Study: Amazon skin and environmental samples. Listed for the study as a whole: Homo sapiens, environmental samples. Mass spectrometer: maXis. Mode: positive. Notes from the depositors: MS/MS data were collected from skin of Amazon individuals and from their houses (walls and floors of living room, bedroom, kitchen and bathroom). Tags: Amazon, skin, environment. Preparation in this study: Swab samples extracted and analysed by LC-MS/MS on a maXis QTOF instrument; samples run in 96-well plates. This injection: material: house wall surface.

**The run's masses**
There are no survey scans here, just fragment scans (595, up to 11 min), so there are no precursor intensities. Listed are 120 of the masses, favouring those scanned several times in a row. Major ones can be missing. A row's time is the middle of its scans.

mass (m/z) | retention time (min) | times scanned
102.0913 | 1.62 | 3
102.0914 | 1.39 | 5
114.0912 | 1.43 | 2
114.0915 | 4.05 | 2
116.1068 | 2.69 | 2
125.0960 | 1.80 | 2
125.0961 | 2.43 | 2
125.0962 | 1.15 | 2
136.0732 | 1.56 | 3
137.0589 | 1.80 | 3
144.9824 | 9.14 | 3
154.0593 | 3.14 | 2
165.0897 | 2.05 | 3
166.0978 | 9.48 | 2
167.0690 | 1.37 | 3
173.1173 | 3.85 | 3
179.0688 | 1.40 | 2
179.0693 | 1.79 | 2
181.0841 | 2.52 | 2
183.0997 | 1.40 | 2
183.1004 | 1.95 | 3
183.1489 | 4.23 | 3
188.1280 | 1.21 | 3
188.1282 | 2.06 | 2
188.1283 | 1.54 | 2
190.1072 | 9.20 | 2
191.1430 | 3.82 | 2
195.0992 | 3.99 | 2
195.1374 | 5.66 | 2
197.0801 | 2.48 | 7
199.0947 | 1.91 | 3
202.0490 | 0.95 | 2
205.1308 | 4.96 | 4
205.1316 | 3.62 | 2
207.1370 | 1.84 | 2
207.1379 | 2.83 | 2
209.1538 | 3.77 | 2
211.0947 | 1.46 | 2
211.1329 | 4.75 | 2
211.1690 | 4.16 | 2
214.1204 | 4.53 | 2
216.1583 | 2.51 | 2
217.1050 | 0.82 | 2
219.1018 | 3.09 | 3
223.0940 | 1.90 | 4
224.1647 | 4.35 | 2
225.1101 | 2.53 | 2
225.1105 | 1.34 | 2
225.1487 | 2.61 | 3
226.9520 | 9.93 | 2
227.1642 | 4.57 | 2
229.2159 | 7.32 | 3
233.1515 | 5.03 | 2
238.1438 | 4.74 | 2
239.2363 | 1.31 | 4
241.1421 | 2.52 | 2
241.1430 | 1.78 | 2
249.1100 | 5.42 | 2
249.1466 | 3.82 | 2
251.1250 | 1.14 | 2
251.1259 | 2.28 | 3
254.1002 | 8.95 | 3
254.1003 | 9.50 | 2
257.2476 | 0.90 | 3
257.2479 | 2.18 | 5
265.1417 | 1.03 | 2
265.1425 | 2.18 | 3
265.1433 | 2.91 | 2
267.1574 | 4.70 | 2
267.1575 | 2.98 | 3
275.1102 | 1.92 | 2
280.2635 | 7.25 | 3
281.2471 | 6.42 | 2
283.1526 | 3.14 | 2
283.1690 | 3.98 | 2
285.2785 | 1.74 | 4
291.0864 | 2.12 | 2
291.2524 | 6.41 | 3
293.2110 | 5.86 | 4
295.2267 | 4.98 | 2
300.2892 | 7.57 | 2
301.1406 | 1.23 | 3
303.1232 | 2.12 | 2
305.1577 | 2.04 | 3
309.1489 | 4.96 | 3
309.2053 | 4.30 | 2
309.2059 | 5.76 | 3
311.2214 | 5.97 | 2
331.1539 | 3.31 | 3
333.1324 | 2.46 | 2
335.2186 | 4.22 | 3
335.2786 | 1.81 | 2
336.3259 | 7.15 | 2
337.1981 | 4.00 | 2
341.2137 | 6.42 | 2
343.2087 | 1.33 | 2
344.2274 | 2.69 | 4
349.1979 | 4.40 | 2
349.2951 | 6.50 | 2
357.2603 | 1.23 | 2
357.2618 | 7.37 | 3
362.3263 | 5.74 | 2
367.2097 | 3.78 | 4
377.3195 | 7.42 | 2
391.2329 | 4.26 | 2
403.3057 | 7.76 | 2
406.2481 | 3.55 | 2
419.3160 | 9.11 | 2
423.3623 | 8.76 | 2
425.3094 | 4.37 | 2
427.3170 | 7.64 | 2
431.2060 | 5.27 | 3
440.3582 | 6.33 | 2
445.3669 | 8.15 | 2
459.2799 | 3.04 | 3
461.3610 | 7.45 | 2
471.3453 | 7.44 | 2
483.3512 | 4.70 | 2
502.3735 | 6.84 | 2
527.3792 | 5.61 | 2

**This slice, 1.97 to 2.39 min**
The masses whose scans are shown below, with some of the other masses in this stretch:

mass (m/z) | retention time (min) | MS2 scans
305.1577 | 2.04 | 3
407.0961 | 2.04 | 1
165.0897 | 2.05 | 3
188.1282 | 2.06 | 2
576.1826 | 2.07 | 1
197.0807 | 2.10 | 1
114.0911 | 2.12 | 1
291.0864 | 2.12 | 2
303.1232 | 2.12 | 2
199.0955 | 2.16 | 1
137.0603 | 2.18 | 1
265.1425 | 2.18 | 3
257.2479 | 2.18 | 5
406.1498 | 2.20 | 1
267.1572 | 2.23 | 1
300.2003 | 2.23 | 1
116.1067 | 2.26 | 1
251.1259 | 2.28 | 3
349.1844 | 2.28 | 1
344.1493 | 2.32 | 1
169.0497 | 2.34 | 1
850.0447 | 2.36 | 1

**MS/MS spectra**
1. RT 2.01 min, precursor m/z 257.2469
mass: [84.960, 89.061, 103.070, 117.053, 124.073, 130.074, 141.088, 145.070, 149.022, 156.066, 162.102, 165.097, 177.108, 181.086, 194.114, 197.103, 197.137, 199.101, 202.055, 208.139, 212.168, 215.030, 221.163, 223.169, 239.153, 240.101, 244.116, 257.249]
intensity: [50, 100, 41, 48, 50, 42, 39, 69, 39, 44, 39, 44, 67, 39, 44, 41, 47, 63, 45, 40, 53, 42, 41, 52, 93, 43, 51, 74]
Best ion formula, uncertain: C16H33O2+. A better scan would help confirm this. Much of the strong signal is not assigned to this ion.

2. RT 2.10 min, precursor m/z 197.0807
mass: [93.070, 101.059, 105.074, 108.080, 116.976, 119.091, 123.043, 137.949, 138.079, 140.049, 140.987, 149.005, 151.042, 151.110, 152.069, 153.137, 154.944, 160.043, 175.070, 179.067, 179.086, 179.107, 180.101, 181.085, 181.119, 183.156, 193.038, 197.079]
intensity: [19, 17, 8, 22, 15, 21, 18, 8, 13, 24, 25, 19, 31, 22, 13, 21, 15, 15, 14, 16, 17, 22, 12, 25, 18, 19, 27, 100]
Small ions: 93.070 C7H9+.

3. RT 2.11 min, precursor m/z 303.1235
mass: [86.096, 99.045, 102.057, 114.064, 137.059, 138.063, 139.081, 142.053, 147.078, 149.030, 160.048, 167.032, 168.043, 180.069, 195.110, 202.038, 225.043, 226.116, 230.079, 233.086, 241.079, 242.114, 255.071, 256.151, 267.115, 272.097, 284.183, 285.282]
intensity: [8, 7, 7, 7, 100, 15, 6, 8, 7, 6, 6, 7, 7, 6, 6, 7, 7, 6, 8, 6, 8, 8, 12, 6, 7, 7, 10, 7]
Best ion formula, uncertain: C17H19O5+. Confidence 0.83.
Peaks: 99.045 C5H7O2+ | 137.059 C8H9O2+

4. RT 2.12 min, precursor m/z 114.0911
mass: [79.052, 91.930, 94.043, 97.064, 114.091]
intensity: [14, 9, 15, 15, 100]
Composition C6H12NO+; not identified further.

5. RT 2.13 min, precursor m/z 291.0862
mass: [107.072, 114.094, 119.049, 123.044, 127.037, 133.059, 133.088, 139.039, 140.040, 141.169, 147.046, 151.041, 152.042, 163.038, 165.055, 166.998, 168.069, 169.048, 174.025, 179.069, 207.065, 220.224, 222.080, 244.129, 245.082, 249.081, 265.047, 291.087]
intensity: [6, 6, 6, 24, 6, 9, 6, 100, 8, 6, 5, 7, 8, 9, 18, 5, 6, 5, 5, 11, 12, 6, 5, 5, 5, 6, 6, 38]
Composition C15H15O6+; not identified further. Confidence 1.00.
Candidates for C15H14O6 [M+H]+, with the chance of each: epicatechin, Oc1cc(O)c2c(c1)OC(c1ccc(O)c(O)c1)C(O)C2 0.31 | 2-(3,4-dihydroxyphenyl)-3,4-dihydro-2H-chromene-3,6,7-triol, Oc1ccc(C2Oc3cc(O)c(O)cc3CC2O)cc1O 0.03 | not listed 0.66
Peaks: 119.049 C8H7O+ | 123.044 C7H7O2+ | 139.039 C7H7O3+ | 165.055 C9H9O3+ | 207.065 C11H11O4+ | 245.082 C14H13O4+ | 291.087 precursor

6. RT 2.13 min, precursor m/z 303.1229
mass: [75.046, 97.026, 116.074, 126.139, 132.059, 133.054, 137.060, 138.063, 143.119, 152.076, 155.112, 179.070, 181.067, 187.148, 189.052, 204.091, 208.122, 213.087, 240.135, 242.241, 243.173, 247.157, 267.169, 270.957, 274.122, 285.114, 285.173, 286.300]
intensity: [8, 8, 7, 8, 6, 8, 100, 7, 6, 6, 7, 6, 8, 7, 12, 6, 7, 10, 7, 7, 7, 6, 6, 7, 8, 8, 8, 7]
Composition C17H19O5+; not identified further. Confidence 0.96.
Peaks: 137.060 C8H9O2+ | 179.070 C10H11O3+ | 187.148 C14H19+

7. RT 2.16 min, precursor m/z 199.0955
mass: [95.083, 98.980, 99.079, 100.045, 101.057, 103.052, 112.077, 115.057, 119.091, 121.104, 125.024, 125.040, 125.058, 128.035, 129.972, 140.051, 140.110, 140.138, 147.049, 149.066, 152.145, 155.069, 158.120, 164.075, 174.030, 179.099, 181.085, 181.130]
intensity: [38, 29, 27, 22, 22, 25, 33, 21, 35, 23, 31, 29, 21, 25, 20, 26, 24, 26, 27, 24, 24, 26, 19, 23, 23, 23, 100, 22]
Neutral losses: H2O to 181.085. Small ions: 128.035 C5H6NO3+, 125.024 C6H5O3+.

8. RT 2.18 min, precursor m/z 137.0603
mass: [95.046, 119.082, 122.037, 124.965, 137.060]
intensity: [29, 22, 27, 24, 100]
Ion C8H9O2+, likely [M+H]+ of C8H8O2; structure open.

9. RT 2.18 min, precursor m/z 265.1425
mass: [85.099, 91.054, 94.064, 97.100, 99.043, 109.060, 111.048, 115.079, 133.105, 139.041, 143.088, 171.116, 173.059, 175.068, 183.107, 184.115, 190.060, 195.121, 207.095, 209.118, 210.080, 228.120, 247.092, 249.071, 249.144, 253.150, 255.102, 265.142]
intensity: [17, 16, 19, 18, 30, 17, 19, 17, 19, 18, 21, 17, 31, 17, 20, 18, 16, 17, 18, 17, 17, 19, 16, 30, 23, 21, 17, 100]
Best ion formula, uncertain: C15H21O4+. A better scan would help confirm this. Much of the strong signal is not assigned to this ion.

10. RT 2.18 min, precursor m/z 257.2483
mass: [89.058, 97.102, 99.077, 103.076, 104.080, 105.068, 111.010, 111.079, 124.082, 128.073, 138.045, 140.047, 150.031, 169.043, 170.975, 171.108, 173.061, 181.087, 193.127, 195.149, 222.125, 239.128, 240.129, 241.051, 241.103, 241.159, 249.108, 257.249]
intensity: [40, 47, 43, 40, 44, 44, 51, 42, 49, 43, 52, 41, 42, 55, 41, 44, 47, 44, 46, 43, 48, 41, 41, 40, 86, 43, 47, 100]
Best ion formula, uncertain: C16H33O2+. Much of the strong signal is not assigned to this ion.

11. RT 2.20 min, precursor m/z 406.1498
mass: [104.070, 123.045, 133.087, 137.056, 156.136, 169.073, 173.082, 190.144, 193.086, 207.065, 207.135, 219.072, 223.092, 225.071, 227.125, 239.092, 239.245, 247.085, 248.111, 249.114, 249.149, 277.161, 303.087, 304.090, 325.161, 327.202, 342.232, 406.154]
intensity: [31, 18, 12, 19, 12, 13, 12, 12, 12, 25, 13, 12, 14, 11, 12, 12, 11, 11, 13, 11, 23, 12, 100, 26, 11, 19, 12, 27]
Small ions: 123.045 C7H7O2+, 104.070 C4H10NO2+.

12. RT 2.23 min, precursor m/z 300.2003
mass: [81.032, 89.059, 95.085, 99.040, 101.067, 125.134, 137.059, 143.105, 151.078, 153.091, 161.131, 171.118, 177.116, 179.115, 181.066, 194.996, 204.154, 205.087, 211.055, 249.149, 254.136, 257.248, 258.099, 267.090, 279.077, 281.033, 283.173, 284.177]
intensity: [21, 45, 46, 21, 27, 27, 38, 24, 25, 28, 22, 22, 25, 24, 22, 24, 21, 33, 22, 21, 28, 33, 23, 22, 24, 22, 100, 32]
Best ion formula, uncertain: C12H30NO7+. The call may need more than this one scan. Much of the strong signal is not assigned to this ion.

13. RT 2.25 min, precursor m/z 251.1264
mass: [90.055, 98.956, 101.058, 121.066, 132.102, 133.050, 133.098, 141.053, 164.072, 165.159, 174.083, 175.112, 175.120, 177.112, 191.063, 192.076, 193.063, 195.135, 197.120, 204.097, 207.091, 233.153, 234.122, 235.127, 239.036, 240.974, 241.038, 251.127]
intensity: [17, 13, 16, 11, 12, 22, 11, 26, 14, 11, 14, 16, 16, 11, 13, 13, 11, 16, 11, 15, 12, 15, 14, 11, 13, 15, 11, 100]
Best ion formula, uncertain: C12H20NaO4+. A better scan would help confirm this.

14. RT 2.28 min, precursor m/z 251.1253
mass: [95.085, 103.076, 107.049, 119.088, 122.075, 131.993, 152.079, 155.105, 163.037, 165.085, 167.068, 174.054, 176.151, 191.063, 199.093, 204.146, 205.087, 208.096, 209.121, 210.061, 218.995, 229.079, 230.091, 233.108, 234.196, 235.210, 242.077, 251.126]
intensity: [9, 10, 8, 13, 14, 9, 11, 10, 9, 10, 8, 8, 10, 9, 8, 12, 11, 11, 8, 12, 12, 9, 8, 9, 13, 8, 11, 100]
Best ion formula, uncertain: C12H20NaO4+. A better scan would help confirm this. Much of the strong signal is not assigned to this ion.

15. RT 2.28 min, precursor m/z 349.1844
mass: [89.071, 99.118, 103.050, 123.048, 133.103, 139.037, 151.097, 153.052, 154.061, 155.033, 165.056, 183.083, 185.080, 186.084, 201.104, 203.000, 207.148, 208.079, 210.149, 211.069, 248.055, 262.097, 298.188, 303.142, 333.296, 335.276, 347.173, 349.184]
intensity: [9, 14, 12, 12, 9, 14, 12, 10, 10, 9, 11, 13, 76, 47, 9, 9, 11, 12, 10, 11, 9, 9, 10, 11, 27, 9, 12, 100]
Best ion formula, uncertain: C14H30NaO8+. Another ion of the same compound would help confirm this.

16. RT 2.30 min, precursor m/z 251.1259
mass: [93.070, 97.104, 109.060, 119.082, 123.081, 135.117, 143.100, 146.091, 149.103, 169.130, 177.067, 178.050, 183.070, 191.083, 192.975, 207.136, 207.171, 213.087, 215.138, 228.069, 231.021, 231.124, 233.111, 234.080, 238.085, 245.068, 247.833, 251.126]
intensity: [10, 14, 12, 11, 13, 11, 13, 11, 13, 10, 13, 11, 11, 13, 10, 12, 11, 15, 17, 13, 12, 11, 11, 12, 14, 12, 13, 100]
Best ion formula, uncertain: C12H20NaO4+. A better scan would help confirm this. Much of the strong signal is not assigned to this ion.

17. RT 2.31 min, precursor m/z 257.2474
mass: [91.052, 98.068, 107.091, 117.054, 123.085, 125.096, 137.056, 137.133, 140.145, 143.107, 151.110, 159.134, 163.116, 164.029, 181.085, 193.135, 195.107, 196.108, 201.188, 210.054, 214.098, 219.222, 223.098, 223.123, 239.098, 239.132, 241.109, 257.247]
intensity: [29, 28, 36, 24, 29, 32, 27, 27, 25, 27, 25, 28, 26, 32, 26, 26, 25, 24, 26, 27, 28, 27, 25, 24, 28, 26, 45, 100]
Best ion formula, uncertain: C16H33O2+. Much of the strong signal is not assigned to this ion.

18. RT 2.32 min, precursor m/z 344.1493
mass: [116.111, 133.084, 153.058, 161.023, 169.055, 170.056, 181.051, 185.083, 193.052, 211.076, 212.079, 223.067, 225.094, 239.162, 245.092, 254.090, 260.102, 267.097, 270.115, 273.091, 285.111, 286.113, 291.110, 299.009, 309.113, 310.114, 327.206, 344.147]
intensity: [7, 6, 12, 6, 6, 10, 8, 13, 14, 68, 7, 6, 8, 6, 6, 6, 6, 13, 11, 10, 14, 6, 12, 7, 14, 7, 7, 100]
Ion C19H22NO5+, likely [M+H]+ of C19H21NO5; structure open. Confidence 0.78.
Peaks: 153.058 C11H7N+• | 161.023 C9H5O3+ | 170.056 C8H10O4+• | 185.083 C12H11NO+• | 193.052 C13H7NO+• | 211.076 C14H11O2+ | 273.091 C19H13O2+ | 285.111 C17H17O4+ | 291.110 C15H17NO5+• | 309.113 C19H17O4+ | 344.147 precursor

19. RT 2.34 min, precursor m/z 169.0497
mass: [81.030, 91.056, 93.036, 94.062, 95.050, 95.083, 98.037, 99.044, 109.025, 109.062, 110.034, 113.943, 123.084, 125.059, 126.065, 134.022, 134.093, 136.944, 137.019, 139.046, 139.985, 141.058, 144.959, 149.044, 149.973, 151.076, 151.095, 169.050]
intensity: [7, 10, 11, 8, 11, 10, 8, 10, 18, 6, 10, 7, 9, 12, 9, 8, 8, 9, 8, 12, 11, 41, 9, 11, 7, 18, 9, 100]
Composition C8H9O4+; not identified further.

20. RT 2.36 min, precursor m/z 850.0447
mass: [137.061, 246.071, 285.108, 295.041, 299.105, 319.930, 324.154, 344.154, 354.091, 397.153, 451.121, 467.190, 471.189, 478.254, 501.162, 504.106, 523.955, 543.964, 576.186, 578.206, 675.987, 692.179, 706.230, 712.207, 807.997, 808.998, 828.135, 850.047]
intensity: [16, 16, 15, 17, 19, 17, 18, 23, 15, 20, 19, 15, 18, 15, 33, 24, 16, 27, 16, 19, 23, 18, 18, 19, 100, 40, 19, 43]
Neutral losses: C3H6 to 807.997. Small ions: 137.061 C8H9O2+.

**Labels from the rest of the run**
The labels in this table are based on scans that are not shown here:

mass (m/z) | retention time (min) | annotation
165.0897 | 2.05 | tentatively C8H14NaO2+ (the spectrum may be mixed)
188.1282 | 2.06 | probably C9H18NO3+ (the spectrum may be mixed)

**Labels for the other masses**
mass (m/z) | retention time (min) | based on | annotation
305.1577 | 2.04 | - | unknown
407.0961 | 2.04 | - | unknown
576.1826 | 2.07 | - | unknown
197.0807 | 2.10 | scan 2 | unknown
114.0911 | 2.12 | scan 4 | probably C6H12NO+
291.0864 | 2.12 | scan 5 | C15H15O6+
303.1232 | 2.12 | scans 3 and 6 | tentatively C17H19O5+
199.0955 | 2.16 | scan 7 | unknown
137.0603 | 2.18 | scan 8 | probably C8H8O2 [M+H]+
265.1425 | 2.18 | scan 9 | tentatively C15H21O4+ (the spectrum may be mixed)
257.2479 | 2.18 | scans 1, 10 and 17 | tentatively C16H33O2+ (the spectrum may be mixed)
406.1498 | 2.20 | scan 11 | unknown
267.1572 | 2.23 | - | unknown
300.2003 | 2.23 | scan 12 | tentatively C12H30NO7+ (the spectrum may be mixed)
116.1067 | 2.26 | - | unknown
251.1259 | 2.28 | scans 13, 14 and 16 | tentatively C12H20NaO4+
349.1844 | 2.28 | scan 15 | tentatively C14H30NaO8+
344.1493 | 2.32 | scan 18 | probably C19H21NO5 [M+H]+
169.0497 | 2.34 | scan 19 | probably C8H9O4+
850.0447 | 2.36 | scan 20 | unknown